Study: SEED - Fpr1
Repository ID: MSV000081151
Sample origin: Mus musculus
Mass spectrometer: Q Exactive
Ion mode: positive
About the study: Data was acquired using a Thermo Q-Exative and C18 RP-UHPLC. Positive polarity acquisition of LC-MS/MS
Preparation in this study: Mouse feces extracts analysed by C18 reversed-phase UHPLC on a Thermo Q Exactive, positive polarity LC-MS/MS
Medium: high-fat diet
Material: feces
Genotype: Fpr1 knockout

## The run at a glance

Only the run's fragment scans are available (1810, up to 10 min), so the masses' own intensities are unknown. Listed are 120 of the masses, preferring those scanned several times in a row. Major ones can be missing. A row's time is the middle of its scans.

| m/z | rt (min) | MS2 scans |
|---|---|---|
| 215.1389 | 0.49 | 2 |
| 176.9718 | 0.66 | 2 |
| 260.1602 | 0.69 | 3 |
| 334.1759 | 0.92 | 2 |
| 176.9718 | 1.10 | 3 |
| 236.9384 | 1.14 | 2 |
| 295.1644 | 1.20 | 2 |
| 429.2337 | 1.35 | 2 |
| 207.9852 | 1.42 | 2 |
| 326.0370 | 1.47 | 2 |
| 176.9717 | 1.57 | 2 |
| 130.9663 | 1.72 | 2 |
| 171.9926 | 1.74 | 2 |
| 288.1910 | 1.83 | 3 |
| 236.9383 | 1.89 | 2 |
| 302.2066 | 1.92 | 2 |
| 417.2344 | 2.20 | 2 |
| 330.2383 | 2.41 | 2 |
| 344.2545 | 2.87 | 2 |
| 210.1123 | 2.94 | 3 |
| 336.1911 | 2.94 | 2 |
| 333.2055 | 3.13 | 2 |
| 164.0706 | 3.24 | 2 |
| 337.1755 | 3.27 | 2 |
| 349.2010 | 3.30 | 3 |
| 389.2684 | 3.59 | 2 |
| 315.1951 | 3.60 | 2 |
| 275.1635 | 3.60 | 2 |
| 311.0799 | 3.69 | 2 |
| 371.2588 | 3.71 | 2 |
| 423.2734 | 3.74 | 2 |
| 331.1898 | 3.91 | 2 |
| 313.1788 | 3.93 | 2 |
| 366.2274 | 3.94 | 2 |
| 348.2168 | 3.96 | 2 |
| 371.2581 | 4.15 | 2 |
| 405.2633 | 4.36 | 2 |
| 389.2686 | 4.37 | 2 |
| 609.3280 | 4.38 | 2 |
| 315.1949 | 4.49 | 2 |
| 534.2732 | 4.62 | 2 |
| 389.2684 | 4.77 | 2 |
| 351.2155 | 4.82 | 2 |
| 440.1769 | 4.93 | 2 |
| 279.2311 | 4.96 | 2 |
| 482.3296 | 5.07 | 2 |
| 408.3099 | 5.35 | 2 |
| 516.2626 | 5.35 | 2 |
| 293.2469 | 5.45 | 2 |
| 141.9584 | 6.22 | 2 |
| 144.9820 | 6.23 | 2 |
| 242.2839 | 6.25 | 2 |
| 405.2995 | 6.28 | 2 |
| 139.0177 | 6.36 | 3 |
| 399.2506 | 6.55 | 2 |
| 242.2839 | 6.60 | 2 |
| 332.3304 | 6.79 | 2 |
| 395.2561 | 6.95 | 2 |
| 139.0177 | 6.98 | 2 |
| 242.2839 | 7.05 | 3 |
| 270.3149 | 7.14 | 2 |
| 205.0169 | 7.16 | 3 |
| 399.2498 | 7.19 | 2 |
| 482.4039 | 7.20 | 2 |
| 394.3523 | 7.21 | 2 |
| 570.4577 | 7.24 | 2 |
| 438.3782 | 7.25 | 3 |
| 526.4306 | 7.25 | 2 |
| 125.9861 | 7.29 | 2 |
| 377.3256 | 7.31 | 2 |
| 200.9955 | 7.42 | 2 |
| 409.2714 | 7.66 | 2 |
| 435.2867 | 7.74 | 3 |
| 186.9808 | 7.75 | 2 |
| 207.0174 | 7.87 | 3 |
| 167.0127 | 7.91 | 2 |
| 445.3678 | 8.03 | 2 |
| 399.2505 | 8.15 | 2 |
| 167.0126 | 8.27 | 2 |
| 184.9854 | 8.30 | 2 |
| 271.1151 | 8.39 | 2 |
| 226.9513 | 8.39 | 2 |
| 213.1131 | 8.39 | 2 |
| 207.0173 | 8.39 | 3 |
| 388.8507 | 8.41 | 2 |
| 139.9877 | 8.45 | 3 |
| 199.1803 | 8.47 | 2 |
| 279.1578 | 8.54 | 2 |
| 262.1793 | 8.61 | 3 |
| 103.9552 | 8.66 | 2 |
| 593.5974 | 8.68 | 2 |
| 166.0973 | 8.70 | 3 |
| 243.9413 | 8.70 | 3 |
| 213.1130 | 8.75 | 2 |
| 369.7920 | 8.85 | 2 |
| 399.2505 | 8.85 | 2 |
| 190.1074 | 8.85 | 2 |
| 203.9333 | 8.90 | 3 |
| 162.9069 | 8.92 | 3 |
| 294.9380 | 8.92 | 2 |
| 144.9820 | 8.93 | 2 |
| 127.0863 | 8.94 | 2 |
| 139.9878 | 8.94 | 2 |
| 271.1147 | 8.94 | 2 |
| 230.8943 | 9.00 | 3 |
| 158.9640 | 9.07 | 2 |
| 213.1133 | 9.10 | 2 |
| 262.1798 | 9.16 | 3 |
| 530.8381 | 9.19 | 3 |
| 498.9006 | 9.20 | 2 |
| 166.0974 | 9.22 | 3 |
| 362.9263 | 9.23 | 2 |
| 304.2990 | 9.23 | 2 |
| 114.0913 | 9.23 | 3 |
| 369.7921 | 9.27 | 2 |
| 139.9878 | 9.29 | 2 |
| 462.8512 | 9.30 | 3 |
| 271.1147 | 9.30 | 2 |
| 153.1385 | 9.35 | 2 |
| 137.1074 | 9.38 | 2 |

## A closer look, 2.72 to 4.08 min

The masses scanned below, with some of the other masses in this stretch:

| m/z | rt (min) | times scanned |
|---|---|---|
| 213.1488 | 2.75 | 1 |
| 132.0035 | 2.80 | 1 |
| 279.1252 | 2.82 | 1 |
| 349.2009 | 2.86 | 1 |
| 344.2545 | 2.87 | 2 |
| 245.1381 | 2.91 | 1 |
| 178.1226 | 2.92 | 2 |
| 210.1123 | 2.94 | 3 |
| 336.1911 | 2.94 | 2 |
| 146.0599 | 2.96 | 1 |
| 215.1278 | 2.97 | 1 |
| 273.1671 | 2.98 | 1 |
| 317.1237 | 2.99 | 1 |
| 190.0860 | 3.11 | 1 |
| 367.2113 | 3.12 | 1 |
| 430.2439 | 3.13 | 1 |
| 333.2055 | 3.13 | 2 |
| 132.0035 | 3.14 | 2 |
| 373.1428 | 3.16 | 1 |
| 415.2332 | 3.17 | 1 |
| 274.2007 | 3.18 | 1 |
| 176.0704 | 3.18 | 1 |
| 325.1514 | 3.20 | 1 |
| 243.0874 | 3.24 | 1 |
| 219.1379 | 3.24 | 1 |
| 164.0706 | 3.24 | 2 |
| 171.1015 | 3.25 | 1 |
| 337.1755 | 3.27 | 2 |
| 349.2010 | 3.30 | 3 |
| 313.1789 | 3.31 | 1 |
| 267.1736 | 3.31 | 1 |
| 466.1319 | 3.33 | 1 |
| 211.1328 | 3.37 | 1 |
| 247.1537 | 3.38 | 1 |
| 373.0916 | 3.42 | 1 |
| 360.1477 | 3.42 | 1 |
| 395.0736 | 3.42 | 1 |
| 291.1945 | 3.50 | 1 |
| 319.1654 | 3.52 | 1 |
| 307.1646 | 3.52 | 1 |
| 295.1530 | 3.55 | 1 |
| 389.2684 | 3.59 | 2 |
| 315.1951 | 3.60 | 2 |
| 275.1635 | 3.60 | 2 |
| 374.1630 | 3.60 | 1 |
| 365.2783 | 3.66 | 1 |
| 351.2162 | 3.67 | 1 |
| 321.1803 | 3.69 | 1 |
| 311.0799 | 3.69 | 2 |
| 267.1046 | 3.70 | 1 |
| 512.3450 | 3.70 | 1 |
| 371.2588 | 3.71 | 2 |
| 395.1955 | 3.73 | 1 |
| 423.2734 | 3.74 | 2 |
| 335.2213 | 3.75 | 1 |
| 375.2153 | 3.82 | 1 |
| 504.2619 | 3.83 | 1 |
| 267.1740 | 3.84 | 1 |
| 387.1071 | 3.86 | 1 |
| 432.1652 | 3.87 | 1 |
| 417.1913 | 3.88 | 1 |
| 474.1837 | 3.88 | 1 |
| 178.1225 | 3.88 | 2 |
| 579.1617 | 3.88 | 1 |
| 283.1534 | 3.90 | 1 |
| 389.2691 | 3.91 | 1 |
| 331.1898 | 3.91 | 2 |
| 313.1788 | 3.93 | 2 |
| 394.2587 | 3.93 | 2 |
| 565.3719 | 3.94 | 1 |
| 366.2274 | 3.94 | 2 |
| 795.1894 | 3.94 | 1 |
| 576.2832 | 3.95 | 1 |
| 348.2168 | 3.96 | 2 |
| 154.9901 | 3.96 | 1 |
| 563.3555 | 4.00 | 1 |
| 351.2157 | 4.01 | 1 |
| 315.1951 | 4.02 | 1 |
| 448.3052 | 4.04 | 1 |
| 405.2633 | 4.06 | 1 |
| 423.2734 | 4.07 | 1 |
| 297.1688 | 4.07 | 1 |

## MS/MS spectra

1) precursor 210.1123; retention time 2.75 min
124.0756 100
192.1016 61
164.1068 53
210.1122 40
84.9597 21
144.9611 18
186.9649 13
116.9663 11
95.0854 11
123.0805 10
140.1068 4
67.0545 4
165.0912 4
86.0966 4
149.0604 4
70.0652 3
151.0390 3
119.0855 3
Ion formula C11H16NO3+; adduct and structure open. Confidence 1.00.
Peaks: 210.1122: C11H16NO3+ precursor | 192.1016: C11H14NO2+ (H2O lost) | 164.1068: C10H14NO+ (CH2O2 lost) | 140.1068: C8H14NO+ (C3H2O2 lost) | 124.0756: C7H10NO+ (C4H6O2 lost) | 123.0805: C8H11O+ (C3H5NO2 lost) | 95.0854: C7H11+ | 67.0545: C5H7+

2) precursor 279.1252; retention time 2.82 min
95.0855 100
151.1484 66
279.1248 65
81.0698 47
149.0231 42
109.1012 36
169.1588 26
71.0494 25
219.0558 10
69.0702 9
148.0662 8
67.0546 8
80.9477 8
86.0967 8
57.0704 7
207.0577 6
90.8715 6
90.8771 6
Best ion formula, uncertain: C15H20ClN2O+. Another ion of the same compound would help confirm this. Confidence 0.60.
Peaks: 279.1248: C15H20ClN2O+ precursor | 207.0577: C12H12ClO+ (C3H8N2 lost) | 151.1484: C11H19+ | 109.1012: C8H13+ | 95.0855: C7H11+ | 86.0967: C5H12N+ | 81.0698: C6H9+ | 71.0494: C4H7O+ | 69.0702: C5H9+ | 67.0546: C5H7+ | 57.0704: C4H9+

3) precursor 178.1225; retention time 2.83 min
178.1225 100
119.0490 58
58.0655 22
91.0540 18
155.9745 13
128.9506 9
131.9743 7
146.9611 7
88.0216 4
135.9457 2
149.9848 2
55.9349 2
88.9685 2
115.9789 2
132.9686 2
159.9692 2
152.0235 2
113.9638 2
Ion formula C11H16NO+; adduct and structure open. Confidence 1.00.
Chance of each structure for C11H16NO [M]+: (2-formylphenyl)methyl-trimethylazanium, C[N+](C)(C)Cc1ccccc1C=O: 0.28 | trimethyl(phenacyl)azanium, C[N+](C)(C)CC(=O)c1ccccc1: 0.17 | (3-formylphenyl)methyl-trimethylazanium, C[N+](C)(C)Cc1cccc(C=O)c1: 0.11 | (4-formylphenyl)methyl-trimethylazanium, C[N+](C)(C)Cc1ccc(C=O)cc1: 0.07 | not listed: 0.37
Peaks: 178.1225: C11H16NO+ precursor | 119.0490: C8H7O+ (C3H9N lost) | 91.0540: C7H7+ (C4H9NO lost) | 58.0655: C3H8N+

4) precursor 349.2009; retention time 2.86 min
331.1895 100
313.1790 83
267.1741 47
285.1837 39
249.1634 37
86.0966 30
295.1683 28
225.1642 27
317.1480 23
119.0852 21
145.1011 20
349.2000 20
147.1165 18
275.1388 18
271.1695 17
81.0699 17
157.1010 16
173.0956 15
Level 4: C20H29O5+.
Peaks: 349.2000: C20H29O5+ precursor | 331.1895: C20H27O4+ (H2O lost) | 313.1790: C20H25O3+ (2 H2O lost) | 295.1683: C20H23O2+ (3 H2O lost) | 285.1837: C19H25O2+ (CH2O2 + H2O lost) | 271.1695: C18H23O2+ (C2H6O3 lost) | 267.1741: C19H23O+ | 249.1634: C19H21+ | 225.1642: C17H21+ | 173.0956: C12H13O+ | 157.1010: C12H13+ | 147.1165: C11H15+ | 145.1011: C11H13+ | 119.0852: C9H11+ | 81.0699: C6H9+

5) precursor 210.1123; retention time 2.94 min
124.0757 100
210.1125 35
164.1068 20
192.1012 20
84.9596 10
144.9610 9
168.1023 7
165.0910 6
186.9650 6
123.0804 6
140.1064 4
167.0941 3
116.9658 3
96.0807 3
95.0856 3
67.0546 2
Ion formula C11H16NO3+; adduct and structure open. Confidence 1.00.
Peaks: 210.1125: C11H16NO3+ precursor | 192.1012: C11H14NO2+ (H2O lost) | 168.1023: C9H14NO2+ (C2H2O lost) | 165.0910: C10H13O2+ (CH3NO lost) | 164.1068: C10H14NO+ (CH2O2 lost) | 140.1064: C8H14NO+ (C3H2O2 lost) | 124.0757: C7H10NO+ (C4H6O2 lost) | 123.0804: C8H11O+ (C3H5NO2 lost)

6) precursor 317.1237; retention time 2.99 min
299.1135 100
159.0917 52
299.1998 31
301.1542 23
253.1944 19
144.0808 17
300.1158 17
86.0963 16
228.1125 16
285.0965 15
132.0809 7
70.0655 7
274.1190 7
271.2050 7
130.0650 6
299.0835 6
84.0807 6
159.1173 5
Best ion formula, uncertain: C15H17N4O4+. Confidence 0.52.
Peaks: 299.1135: C15H15N4O3+ (H2O lost) | 274.1190: C14H16N3O3+ (HNCO lost) | 228.1125: C13H14N3O+ (C2H3NO3 lost) | 159.1173: C12H15+ | 159.0917: C10H11N2+ | 144.0808: C10H10N+ | 132.0809: C9H10N+ | 130.0650: C9H8N+ | 86.0963: C5H12N+ | 84.0807: C5H10N+ | 70.0655: C4H8N+

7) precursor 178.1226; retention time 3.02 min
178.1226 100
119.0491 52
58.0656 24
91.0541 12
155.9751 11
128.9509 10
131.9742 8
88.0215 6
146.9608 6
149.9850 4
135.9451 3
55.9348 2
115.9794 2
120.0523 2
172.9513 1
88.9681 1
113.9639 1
Ion formula C11H16NO+; adduct and structure open. Confidence 1.00.
Chance of each structure for C11H16NO [M]+: (2-formylphenyl)methyl-trimethylazanium, C[N+](C)(C)Cc1ccccc1C=O: 0.28 | trimethyl(phenacyl)azanium, C[N+](C)(C)CC(=O)c1ccccc1: 0.17 | (3-formylphenyl)methyl-trimethylazanium, C[N+](C)(C)Cc1cccc(C=O)c1: 0.11 | (4-formylphenyl)methyl-trimethylazanium, C[N+](C)(C)Cc1ccc(C=O)cc1: 0.07 | not listed: 0.37
Peaks: 178.1226: C11H16NO+ precursor | 119.0491: C8H7O+ (C3H9N lost) | 91.0541: C7H7+ (C4H9NO lost) | 58.0656: C3H8N+

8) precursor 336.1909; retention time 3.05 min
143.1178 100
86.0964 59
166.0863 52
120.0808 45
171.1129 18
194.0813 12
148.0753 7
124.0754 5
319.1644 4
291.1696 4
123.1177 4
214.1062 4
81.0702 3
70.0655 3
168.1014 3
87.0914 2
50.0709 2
C17H26N3O4+; most likely C17H25N3O4 as [M+H]+. No structure assigned. Confidence 0.98.
Chance of each structure for C17H25N3O4 [M+H]+: Gly-Leu-Phe, CC(C)CC(NC(=O)CN)C(=O)NC(Cc1ccccc1)C(=O)O: 0.20 | Leu-Gly-Phe, CC(C)CC(N)C(=O)NCC(=O)NC(Cc1ccccc1)C(=O)O: 0.05 | Val-Ala-Phe, CC(NC(=O)C(N)C(C)C)C(=O)NC(Cc1ccccc1)C(=O)O: 0.04 | not listed: 0.71
Peaks: 319.1644: C17H23N2O4+ (NH3 lost) | 194.0813: C10H12NO3+ | 171.1129: C8H15N2O2+ | 166.0863: C9H12NO2+ | 148.0753: C9H10NO+ | 143.1178: C7H15N2O+ | 124.0754: C7H10NO+ | 120.0808: C8H10N+ | 86.0964: C5H12N+

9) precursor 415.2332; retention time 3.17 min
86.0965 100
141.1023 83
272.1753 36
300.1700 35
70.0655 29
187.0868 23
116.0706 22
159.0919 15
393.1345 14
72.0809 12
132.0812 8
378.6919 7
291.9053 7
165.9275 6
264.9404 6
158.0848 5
[M+H]+ of C22H30N4O4; a weak lead is CC(C)CC(N)C(=O)NC(Cc1c[nH]c2ccccc12)C(=O)N1CCCC1C(=O)O or something close to it. Confidence 0.52. Likely class: Carboxylic acids and derivatives.
Chance of each structure for C22H30N4O4 [M+H]+: CC(C)CC(N)C(=O)NC(Cc1c[nH]c2ccccc12)C(=O)N1CCCC1C(=O)O: 0.35 | CCC(C)C(N)C(=O)NC(Cc1c[nH]c2ccccc12)C(=O)N1CCCC1C(=O)O: 0.06 | CCC(C)C(NC(=O)C(N)Cc1c[nH]c2ccccc12)C(=O)N1CCCC1C(=O)O: 0.03 | not listed: 0.56
Peaks: 300.1700: C17H22N3O2+ | 272.1753: C16H22N3O+ | 187.0868: C11H11N2O+ | 159.0919: C10H11N2+ | 141.1023: C7H13N2O+ | 132.0812: C9H10N+ | 116.0706: C5H10NO2+ | 86.0965: C5H12N+ | 72.0809: C4H10N+ | 70.0655: C4H8N+

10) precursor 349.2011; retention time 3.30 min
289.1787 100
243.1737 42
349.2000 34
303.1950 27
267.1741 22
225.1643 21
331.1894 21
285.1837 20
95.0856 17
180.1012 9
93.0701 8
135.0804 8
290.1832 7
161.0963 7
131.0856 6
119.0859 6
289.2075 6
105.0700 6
Ion formula C20H29O5+; adduct and structure open. Confidence 1.00.
Peaks: 349.2000: C20H29O5+ precursor | 331.1894: C20H27O4+ (H2O lost) | 303.1950: C19H27O3+ (CH2O2 lost) | 289.1787: C18H25O3+ (C2H4O2 lost) | 285.1837: C19H25O2+ (CH2O2 + H2O lost) | 267.1741: C19H23O+ | 243.1737: C17H23O+ | 225.1643: C17H21+ | 161.0963: C11H13O+ | 135.0804: C9H11O+ | 131.0856: C10H11+ | 119.0859: C9H11+ | 105.0700: C8H9+ | 95.0856: C7H11+ | 93.0701: C7H9+

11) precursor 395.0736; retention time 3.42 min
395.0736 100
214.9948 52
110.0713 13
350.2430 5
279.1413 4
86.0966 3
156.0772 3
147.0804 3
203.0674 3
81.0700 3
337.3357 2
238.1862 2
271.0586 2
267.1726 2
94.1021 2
Best ion formula, uncertain: C19H16NaO8+. Confidence 0.77.
Peaks: 395.0736: C19H16NaO8+ precursor | 271.0586: C13H12NaO5+ | 147.0804: C10H11O+ | 81.0700: C6H9+

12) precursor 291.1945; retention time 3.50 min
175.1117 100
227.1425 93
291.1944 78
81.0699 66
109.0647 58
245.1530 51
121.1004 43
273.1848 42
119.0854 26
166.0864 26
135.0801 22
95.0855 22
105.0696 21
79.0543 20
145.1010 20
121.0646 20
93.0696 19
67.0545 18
Ion formula C18H27O3+; adduct and structure open. Confidence 1.00.
Peaks: 291.1944: C18H27O3+ precursor | 273.1848: C18H25O2+ (H2O lost) | 245.1530: C16H21O2+ (C2H6O lost) | 227.1425: C16H19O+ | 175.1117: C12H15O+ | 145.1010: C11H13+ | 135.0801: C9H11O+ | 121.1004: C9H13+ | 121.0646: C8H9O+ | 119.0854: C9H11+ | 109.0647: C7H9O+ | 105.0696: C8H9+ | 95.0855: C7H11+ | 93.0696: C7H9+ | 81.0699: C6H9+ | 79.0543: C6H7+ | 67.0545: C5H7+

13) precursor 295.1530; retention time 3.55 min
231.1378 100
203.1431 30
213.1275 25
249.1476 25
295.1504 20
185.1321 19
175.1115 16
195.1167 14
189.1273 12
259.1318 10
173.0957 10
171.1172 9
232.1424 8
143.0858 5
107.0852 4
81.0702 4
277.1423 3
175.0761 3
Ion C16H23O5+; neutral C16H22O5, RDBE 6; structure open.
Peaks: 295.1504: C16H23O5+ precursor | 259.1318: C16H19O3+ (2 H2O lost) | 249.1476: C15H21O3+ (CH2O2 lost) | 231.1378: C15H19O2+ (CH2O2 + H2O lost) | 213.1275: C15H17O+ | 203.1431: C14H19O+ (C2H4O4 lost) | 195.1167: C15H15+ | 189.1273: C13H17O+ | 185.1321: C14H17+ | 175.1115: C12H15O+ | 173.0957: C12H13O+ | 171.1172: C13H15+ | 143.0858: C11H11+

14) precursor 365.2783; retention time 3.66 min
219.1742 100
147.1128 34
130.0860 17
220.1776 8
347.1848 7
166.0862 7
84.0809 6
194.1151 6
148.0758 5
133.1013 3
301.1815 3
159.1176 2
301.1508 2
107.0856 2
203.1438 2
C21H37N2O3+; most likely C21H36N2O3 as [M+H]+. No structure assigned. Confidence 0.96. Likely class: Carboxylic acids and derivatives.
Chance of each structure for C21H36N2O3 [M+H]+: CC(C)(C)c1cc(CNCCCCC(N)C(=O)O)cc(C(C)(C)C)c1O (in silico): 0.20 | not listed: 0.80
Peaks: 219.1742: C15H23O+ | 166.0862: C9H12NO2+ | 148.0758: C9H10NO+ | 147.1128: C6H15N2O2+ | 130.0860: C6H12NO2+ | 84.0809: C5H10N+

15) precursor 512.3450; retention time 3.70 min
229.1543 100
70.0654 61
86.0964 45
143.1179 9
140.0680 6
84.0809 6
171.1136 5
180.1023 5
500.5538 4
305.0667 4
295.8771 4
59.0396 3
C25H46N5O6+; most likely C25H45N5O6 as [M+H]+. No structure assigned. Confidence 0.97.
Peaks: 229.1543: C11H21N2O3+ | 180.1023: C10H14NO2+ | 171.1136: C8H15N2O2+ | 143.1179: C7H15N2O+ | 86.0964: C5H12N+ | 84.0809: C5H10N+ | 70.0654: C4H8N+

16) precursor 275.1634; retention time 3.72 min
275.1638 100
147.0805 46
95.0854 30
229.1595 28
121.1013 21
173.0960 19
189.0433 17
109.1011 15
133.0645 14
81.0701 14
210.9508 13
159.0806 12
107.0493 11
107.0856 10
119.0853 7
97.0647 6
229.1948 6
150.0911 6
Ion formula C17H23O3+; adduct and structure open. Confidence 1.00.
Peaks: 275.1638: C17H23O3+ precursor | 229.1595: C16H21O+ (CH2O2 lost) | 173.0960: C12H13O+ | 159.0806: C11H11O+ | 147.0805: C10H11O+ | 133.0645: C9H9O+ | 121.1013: C9H13+ | 119.0853: C9H11+ | 109.1011: C8H13+ | 107.0856: C8H11+ | 107.0493: C7H7O+ | 97.0647: C6H9O+ | 95.0854: C7H11+ | 81.0701: C6H9+

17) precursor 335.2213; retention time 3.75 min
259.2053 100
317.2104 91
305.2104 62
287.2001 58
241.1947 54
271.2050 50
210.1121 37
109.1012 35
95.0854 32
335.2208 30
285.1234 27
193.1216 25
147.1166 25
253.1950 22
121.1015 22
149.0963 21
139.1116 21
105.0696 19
Ion formula C20H31O4+; adduct and structure open. Confidence 1.00.
Peaks: 335.2208: C20H31O4+ precursor | 317.2104: C20H29O3+ (H2O lost) | 305.2104: C19H29O3+ (CH2O lost) | 287.2001: C19H27O2+ (CH4O2 lost) | 271.2050: C19H27O+ (CH2O2 + H2O lost) | 259.2053: C18H27O+ (C2H4O3 lost) | 253.1950: C19H25+ | 241.1947: C18H25+ (C2H6O4 lost) | 193.1216: C12H17O2+ | 149.0963: C10H13O+ | 147.1166: C11H15+ | 139.1116: C9H15O+ | 121.1015: C9H13+ | 109.1012: C8H13+ | 105.0696: C8H9+ | 95.0854: C7H11+

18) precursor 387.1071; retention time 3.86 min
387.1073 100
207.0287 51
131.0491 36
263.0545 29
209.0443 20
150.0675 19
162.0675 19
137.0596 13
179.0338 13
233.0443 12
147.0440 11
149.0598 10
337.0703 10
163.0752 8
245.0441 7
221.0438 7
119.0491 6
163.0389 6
Level 3: C20H18O8 | [M+H]+ | Cleomiscosin A or isomer | c1cc(=O)oc2c3c(c(OC)cc12)OC(c1ccc(O)c(OC)c1)C(CO)O3.
Peaks: 387.1073: C20H19O8+ precursor | 337.0703: C19H13O6+ | 263.0545: C13H11O6+ | 233.0443: C12H9O5+ | 221.0438: C11H9O5+ | 209.0443: C10H9O5+ | 207.0287: C10H7O5+ | 179.0338: C9H7O4+ | 163.0752: C10H11O2+ | 163.0389: C9H7O3+ | 162.0675: C10H10O2+• | 150.0675: C9H10O2+• | 149.0598: C9H9O2+ | 147.0440: C9H7O2+ | 137.0596: C8H9O2+ | 131.0491: C9H7O+ | 119.0491: C8H7O+

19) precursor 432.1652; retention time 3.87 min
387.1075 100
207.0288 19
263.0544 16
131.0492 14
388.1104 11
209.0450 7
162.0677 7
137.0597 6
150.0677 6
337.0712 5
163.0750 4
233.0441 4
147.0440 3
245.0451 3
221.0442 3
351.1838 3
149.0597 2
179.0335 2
C22H26NO8+; most likely C22H22O8 as [M+NH4]+. No structure assigned. Confidence 0.98. Likely class: Coumarinolignans.
Chance of each structure for C22H22O8 [M+NH4]+: CCOc1ccc(C2Oc3c(c(OC)cc4ccc(=O)oc34)OC2CO)cc1OC: 0.29 | CCOc1ccc(C2Oc3c(OC)cc4ccc(=O)oc4c3OC2CO)cc1OC (in silico): 0.09 | not listed: 0.62
Peaks: 387.1075: C20H19O8+ (C2H7N lost) | 337.0712: C19H13O6+ | 263.0544: C13H11O6+ | 233.0441: C12H9O5+ | 209.0450: C10H9O5+ | 207.0288: C10H7O5+ | 163.0750: C10H11O2+ | 137.0597: C8H9O2+ | 131.0492: C9H7O+

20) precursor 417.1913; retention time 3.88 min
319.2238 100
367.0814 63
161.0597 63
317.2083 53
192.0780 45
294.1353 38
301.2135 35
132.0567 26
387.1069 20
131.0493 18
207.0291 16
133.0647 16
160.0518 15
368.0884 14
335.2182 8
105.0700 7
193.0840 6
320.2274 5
Best ion formula, uncertain: C18H34NaO7S+. Another ion of the same compound would help confirm this. Confidence 0.76.
Peaks: 335.2182: C18H32NaO4+ (H2O3S lost) | 319.2238: C18H32NaO3+ (H2O4S lost) | 192.0780: C11H12O3+• | 161.0597: C10H9O2+ | 160.0518: C10H8O2+• | 133.0647: C9H9O+ | 132.0567: C9H8O+• | 131.0493: C9H7O+ | 105.0700: C8H9+

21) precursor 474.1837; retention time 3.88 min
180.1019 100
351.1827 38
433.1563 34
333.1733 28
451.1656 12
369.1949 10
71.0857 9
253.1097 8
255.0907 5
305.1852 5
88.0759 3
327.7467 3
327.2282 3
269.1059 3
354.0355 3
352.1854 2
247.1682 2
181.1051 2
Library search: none. Formula candidates: C27H28N3O3S+ 0.15. Small ions: 71.0857 C5H11+.

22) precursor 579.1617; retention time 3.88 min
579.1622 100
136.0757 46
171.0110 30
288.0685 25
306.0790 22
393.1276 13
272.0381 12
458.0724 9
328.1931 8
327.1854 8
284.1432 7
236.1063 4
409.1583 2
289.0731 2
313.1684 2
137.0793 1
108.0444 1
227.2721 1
Ion formula C30H31N2O6S2+; adduct and structure open. Confidence 0.93. Likely class: Benzene and substituted derivatives.
Peaks: 579.1622: C30H31N2O6S2+ precursor | 458.0724: C22H20NO6S2+ | 409.1583: C23H25N2O3S+ | 393.1276: C22H21N2O3S+ | 328.1931: C23H24N2+• | 327.1854: C23H23N2+ | 306.0790: C15H16NO4S+ | 288.0685: C15H14NO3S+ | 284.1432: C21H18N+ | 272.0381: C14H10NO3S+ | 236.1063: C16H14NO+ | 171.0110: C7H7O3S+ | 136.0757: C8H10NO+

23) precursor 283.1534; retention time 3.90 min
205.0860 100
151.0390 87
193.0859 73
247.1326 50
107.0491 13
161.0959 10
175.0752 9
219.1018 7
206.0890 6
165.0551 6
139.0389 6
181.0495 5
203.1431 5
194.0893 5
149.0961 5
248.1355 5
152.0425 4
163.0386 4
C15H23O5+; most likely C15H22O5 as [M+H]+. No structure assigned. Confidence 0.88.
Peaks: 247.1326: C15H19O3+ (2 H2O lost) | 219.1018: C13H15O3+ | 205.0860: C12H13O3+ | 203.1431: C14H19O+ (CH4O4 lost) | 193.0859: C11H13O3+ (C4H10O2 lost) | 181.0495: C9H9O4+ | 165.0551: C9H9O3+ | 161.0959: C11H13O+ | 151.0390: C8H7O3+ | 149.0961: C10H13O+ | 139.0389: C7H7O3+ | 107.0491: C7H7O+

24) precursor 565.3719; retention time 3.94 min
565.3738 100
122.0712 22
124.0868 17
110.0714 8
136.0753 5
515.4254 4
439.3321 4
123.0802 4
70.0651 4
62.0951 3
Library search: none. Formula: undetermined. Small ions: 124.0868 C6H10N3+, 123.0802 C8H11O+, 122.0712 C6H8N3+, 110.0714 C5H8N3+, 70.0651 C4H8N+.

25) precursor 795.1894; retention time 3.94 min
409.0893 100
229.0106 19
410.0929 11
Appears at about the same time as scan 18, and the two masses fit one molecule, C20H18O8, as [M+H]+ there and [2M+Na]+ here. That would make the ion C40H36NaO16+.
Peaks: 409.0893: C20H18NaO8+ | 229.0106: C10H6NaO5+

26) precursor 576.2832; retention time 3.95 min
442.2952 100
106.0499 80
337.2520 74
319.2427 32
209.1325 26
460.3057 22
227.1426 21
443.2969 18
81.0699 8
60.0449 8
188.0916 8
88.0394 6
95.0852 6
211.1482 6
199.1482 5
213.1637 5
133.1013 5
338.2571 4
C27H46NO10S+; most likely C27H45NO10S as [M+H]+. No structure assigned. Confidence 0.98. Likely class: Steroids and steroid derivatives.
Chance of each structure for C27H45NO10S [M+H]+: CC(CCC(=O)NC(CO)C(=O)O)C1CCC2C3C(O)CC4CC(OS(=O)(=O)O)CCC4(C)C3CC(O)C12C (in silico): 0.07 | CC(CCC(=O)NC(CO)C(=O)O)C1CCC2C3C(OS(=O)(=O)O)CC4CC(O)CCC4(C)C3CC(O)C12C (in silico): 0.03 | not listed: 0.90
Peaks: 337.2520: C24H33O+ | 319.2427: C24H31+ | 227.1426: C16H19O+ | 213.1637: C16H21+ | 211.1482: C16H19+ | 209.1325: C16H17+ | 199.1482: C15H19+ | 188.0916: C8H14NO4+ | 133.1013: C10H13+ | 106.0499: C3H8NO3+ | 95.0852: C7H11+ | 88.0394: C3H6NO2+ | 81.0699: C6H9+ | 60.0449: C2H6NO+

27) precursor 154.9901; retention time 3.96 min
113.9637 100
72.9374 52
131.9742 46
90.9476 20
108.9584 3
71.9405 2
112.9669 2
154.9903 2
Reads as inorganic or metal-containing ion. Confidence 0.80.

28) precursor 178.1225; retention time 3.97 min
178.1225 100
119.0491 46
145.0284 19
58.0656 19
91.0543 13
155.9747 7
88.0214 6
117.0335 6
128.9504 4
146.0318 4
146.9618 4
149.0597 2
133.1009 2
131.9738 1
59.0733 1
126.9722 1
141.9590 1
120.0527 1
C11H16NO+; most likely C11H16NO as [M]+. No structure assigned. A better scan would help confirm this. Confidence 0.77.
Chance of each structure for C11H16NO [M]+: (3-formylphenyl)methyl-trimethylazanium, C[N+](C)(C)Cc1cccc(C=O)c1: 0.23 | trimethyl(phenacyl)azanium, C[N+](C)(C)CC(=O)c1ccccc1: 0.13 | (2-formylphenyl)methyl-trimethylazanium, C[N+](C)(C)Cc1ccccc1C=O: 0.08 | (4-formylphenyl)methyl-trimethylazanium, C[N+](C)(C)Cc1ccc(C=O)cc1: 0.03 | not listed: 0.53
Peaks: 178.1225: C11H16NO+ precursor | 119.0491: C8H7O+ (C3H9N lost) | 91.0543: C7H7+ (C4H9NO lost) | 58.0656: C3H8N+

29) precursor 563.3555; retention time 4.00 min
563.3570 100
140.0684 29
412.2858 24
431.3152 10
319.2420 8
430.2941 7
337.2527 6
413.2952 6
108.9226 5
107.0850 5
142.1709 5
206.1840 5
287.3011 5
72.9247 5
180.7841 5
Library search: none. Formula: undetermined. Mass differences fit C5H8O4 to 431.3152. Small ions: 107.0850 C8H11+.

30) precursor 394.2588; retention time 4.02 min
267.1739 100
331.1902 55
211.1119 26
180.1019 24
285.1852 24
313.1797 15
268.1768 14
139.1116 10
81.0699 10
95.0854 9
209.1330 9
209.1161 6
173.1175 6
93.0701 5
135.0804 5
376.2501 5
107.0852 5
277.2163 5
Ion formula C22H36NO5+; adduct and structure open. Confidence 0.96.
Peaks: 331.1902: C20H27O4+ | 313.1797: C20H25O3+ | 285.1852: C19H25O2+ | 277.2163: C18H29O2+ | 267.1739: C19H23O+ | 211.1119: C15H15O+ | 209.1330: C16H17+ | 180.1019: C10H14NO2+ | 173.1175: C9H17O3+ | 139.1116: C9H15O+ | 135.0804: C9H11O+ | 107.0852: C8H11+ | 95.0854: C7H11+ | 93.0701: C7H9+ | 81.0699: C6H9+

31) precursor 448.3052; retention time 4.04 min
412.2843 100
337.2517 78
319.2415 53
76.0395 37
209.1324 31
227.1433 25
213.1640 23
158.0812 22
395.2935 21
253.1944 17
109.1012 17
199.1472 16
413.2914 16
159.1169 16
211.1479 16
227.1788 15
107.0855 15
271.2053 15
Ion formula C26H42NO5+; adduct and structure open. Confidence 1.00.
Peaks: 413.2914: C26H39NO3+• | 412.2843: C26H38NO3+ (2 H2O lost) | 337.2517: C24H33O+ | 319.2415: C24H31+ | 271.2053: C19H27O+ | 253.1944: C19H25+ | 227.1788: C17H23+ | 227.1433: C16H19O+ | 213.1640: C16H21+ | 211.1479: C16H19+ | 209.1324: C16H17+ | 199.1472: C15H19+ | 159.1169: C12H15+ | 158.0812: C7H12NO3+ | 109.1012: C8H13+ | 107.0855: C8H11+ | 76.0395: C2H6NO2+

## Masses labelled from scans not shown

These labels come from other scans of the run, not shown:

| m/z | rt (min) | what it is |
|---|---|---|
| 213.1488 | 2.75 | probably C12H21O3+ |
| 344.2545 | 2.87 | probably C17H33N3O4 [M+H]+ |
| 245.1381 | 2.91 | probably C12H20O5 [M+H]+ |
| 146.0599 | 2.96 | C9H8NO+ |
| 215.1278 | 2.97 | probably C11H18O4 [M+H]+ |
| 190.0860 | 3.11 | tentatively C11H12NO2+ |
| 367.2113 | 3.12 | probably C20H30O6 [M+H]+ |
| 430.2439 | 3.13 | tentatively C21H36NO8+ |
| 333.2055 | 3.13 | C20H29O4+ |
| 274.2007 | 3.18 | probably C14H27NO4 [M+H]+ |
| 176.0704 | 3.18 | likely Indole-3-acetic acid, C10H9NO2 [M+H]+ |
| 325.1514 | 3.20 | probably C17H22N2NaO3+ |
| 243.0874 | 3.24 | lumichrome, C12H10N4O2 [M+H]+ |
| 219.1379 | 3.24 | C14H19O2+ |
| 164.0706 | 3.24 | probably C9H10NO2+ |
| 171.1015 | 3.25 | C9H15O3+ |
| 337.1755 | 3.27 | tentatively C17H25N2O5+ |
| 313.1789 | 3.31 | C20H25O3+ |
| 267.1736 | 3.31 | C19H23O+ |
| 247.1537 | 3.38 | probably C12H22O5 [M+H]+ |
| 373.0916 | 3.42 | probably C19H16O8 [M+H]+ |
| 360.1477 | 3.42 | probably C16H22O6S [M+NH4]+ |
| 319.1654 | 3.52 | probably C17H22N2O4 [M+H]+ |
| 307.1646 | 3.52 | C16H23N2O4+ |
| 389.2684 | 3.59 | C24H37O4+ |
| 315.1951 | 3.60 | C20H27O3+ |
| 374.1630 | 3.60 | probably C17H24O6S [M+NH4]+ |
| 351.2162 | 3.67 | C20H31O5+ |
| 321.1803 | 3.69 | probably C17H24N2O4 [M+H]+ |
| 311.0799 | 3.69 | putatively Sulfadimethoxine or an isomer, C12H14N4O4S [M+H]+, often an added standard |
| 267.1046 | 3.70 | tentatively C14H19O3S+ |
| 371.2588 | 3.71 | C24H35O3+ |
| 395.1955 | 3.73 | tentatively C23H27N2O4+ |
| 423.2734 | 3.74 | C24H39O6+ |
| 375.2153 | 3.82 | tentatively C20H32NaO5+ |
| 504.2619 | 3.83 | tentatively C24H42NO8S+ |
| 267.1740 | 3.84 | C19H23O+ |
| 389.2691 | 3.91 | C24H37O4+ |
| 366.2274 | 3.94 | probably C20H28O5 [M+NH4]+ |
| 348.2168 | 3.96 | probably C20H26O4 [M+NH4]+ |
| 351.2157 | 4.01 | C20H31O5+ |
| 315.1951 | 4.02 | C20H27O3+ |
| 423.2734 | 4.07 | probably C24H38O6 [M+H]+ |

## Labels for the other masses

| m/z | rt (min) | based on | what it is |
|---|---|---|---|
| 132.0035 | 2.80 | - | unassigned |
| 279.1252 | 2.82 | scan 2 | tentatively C15H20ClN2O+ |
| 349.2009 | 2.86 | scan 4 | C20H29O5+ |
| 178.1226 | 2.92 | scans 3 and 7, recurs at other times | C11H16NO+ (perhaps background, or a peak's tail) |
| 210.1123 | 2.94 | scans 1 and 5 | C11H16NO3+ |
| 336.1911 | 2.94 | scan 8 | probably C17H25N3O4 [M+H]+ |
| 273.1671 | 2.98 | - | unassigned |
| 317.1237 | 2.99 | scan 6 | tentatively C15H17N4O4+ |
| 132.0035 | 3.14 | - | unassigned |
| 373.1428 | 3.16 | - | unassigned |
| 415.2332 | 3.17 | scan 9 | tentatively CC(C)CC(N)C(=O)NC(Cc1c[nH]c2ccccc12)C(=O)N1CCCC1C(=O)O or an isomer, C22H30N4O4 [M+H]+ |
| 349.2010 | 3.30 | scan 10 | C20H29O5+ |
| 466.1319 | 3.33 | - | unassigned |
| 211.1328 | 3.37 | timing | probably [M+H-2H2O]+ of the molecule that gives 247.1537 (C12H22O5) |
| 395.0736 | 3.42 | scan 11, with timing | probably [M+Na]+ of the molecule that gives 373.0916 (C19H16O8) |
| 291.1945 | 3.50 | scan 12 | C18H27O3+ |
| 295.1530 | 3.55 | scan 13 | C16H23O5+ |
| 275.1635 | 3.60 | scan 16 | C17H23O3+ |
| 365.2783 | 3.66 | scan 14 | probably C21H36N2O3 [M+H]+ |
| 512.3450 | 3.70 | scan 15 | probably C25H45N5O6 [M+H]+ |
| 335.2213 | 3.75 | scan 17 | C20H31O4+ |
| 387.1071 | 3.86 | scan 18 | tentatively Cleomiscosin A or an isomer, C20H18O8 [M+H]+ |
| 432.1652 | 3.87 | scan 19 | probably C22H22O8 [M+NH4]+ |
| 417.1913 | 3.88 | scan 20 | tentatively C18H34NaO7S+ |
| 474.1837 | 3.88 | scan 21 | unassigned |
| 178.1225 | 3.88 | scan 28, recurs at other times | probably C11H16NO [M]+ (perhaps background, or a peak's tail) |
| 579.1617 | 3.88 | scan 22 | C30H31N2O6S2+ |
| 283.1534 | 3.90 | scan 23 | probably C15H22O5 [M+H]+ |
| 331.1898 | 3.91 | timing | probably [M+H-H2O]+ of the molecule that gives 366.2274 (C20H28O5) |
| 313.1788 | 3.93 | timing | probably [M+H-2H2O]+ of the molecule that gives 366.2274 (C20H28O5) |
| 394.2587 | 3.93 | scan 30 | C22H36NO5+ |
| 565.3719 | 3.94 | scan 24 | unassigned |
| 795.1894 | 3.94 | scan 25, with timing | probably [2M+Na]+ of the molecule that gives 387.1071 (tentatively Cleomiscosin A or an isomer) |
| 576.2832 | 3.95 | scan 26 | probably C27H45NO10S [M+H]+ |
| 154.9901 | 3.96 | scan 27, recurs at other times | probably an inorganic or metal-containing ion (perhaps background, or a peak's tail) |
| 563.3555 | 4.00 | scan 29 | unassigned |
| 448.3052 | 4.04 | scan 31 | C26H42NO5+ |
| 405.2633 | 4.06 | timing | probably [M+H-H2O]+ of the molecule that gives 423.2734 (C24H38O6) |
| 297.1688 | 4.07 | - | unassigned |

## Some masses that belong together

- At 3.38 min, 2 masses probably come from one molecule, C12H22O5: 247.1537 [M+H]+ and 211.1328 [M+H-2H2O]+.
- At 3.42 min, 2 masses probably come from one molecule, C19H16O8: 373.0916 [M+H]+ and 395.0736 [M+Na]+.
- At 3.86 min, 2 masses probably come from one molecule, tentatively Cleomiscosin A or an isomer (C20H18O8): 387.1071 [M+H]+ and 795.1894 [2M+Na]+.
- At 3.94 min, 3 masses probably come from one molecule, C20H28O5: 366.2274 [M+NH4]+, 331.1898 [M+H-H2O]+ and 313.1788 [M+H-2H2O]+.
- At 4.07 min, 2 masses probably come from one molecule, C24H38O6: 423.2734 [M+H]+ and 405.2633 [M+H-H2O]+.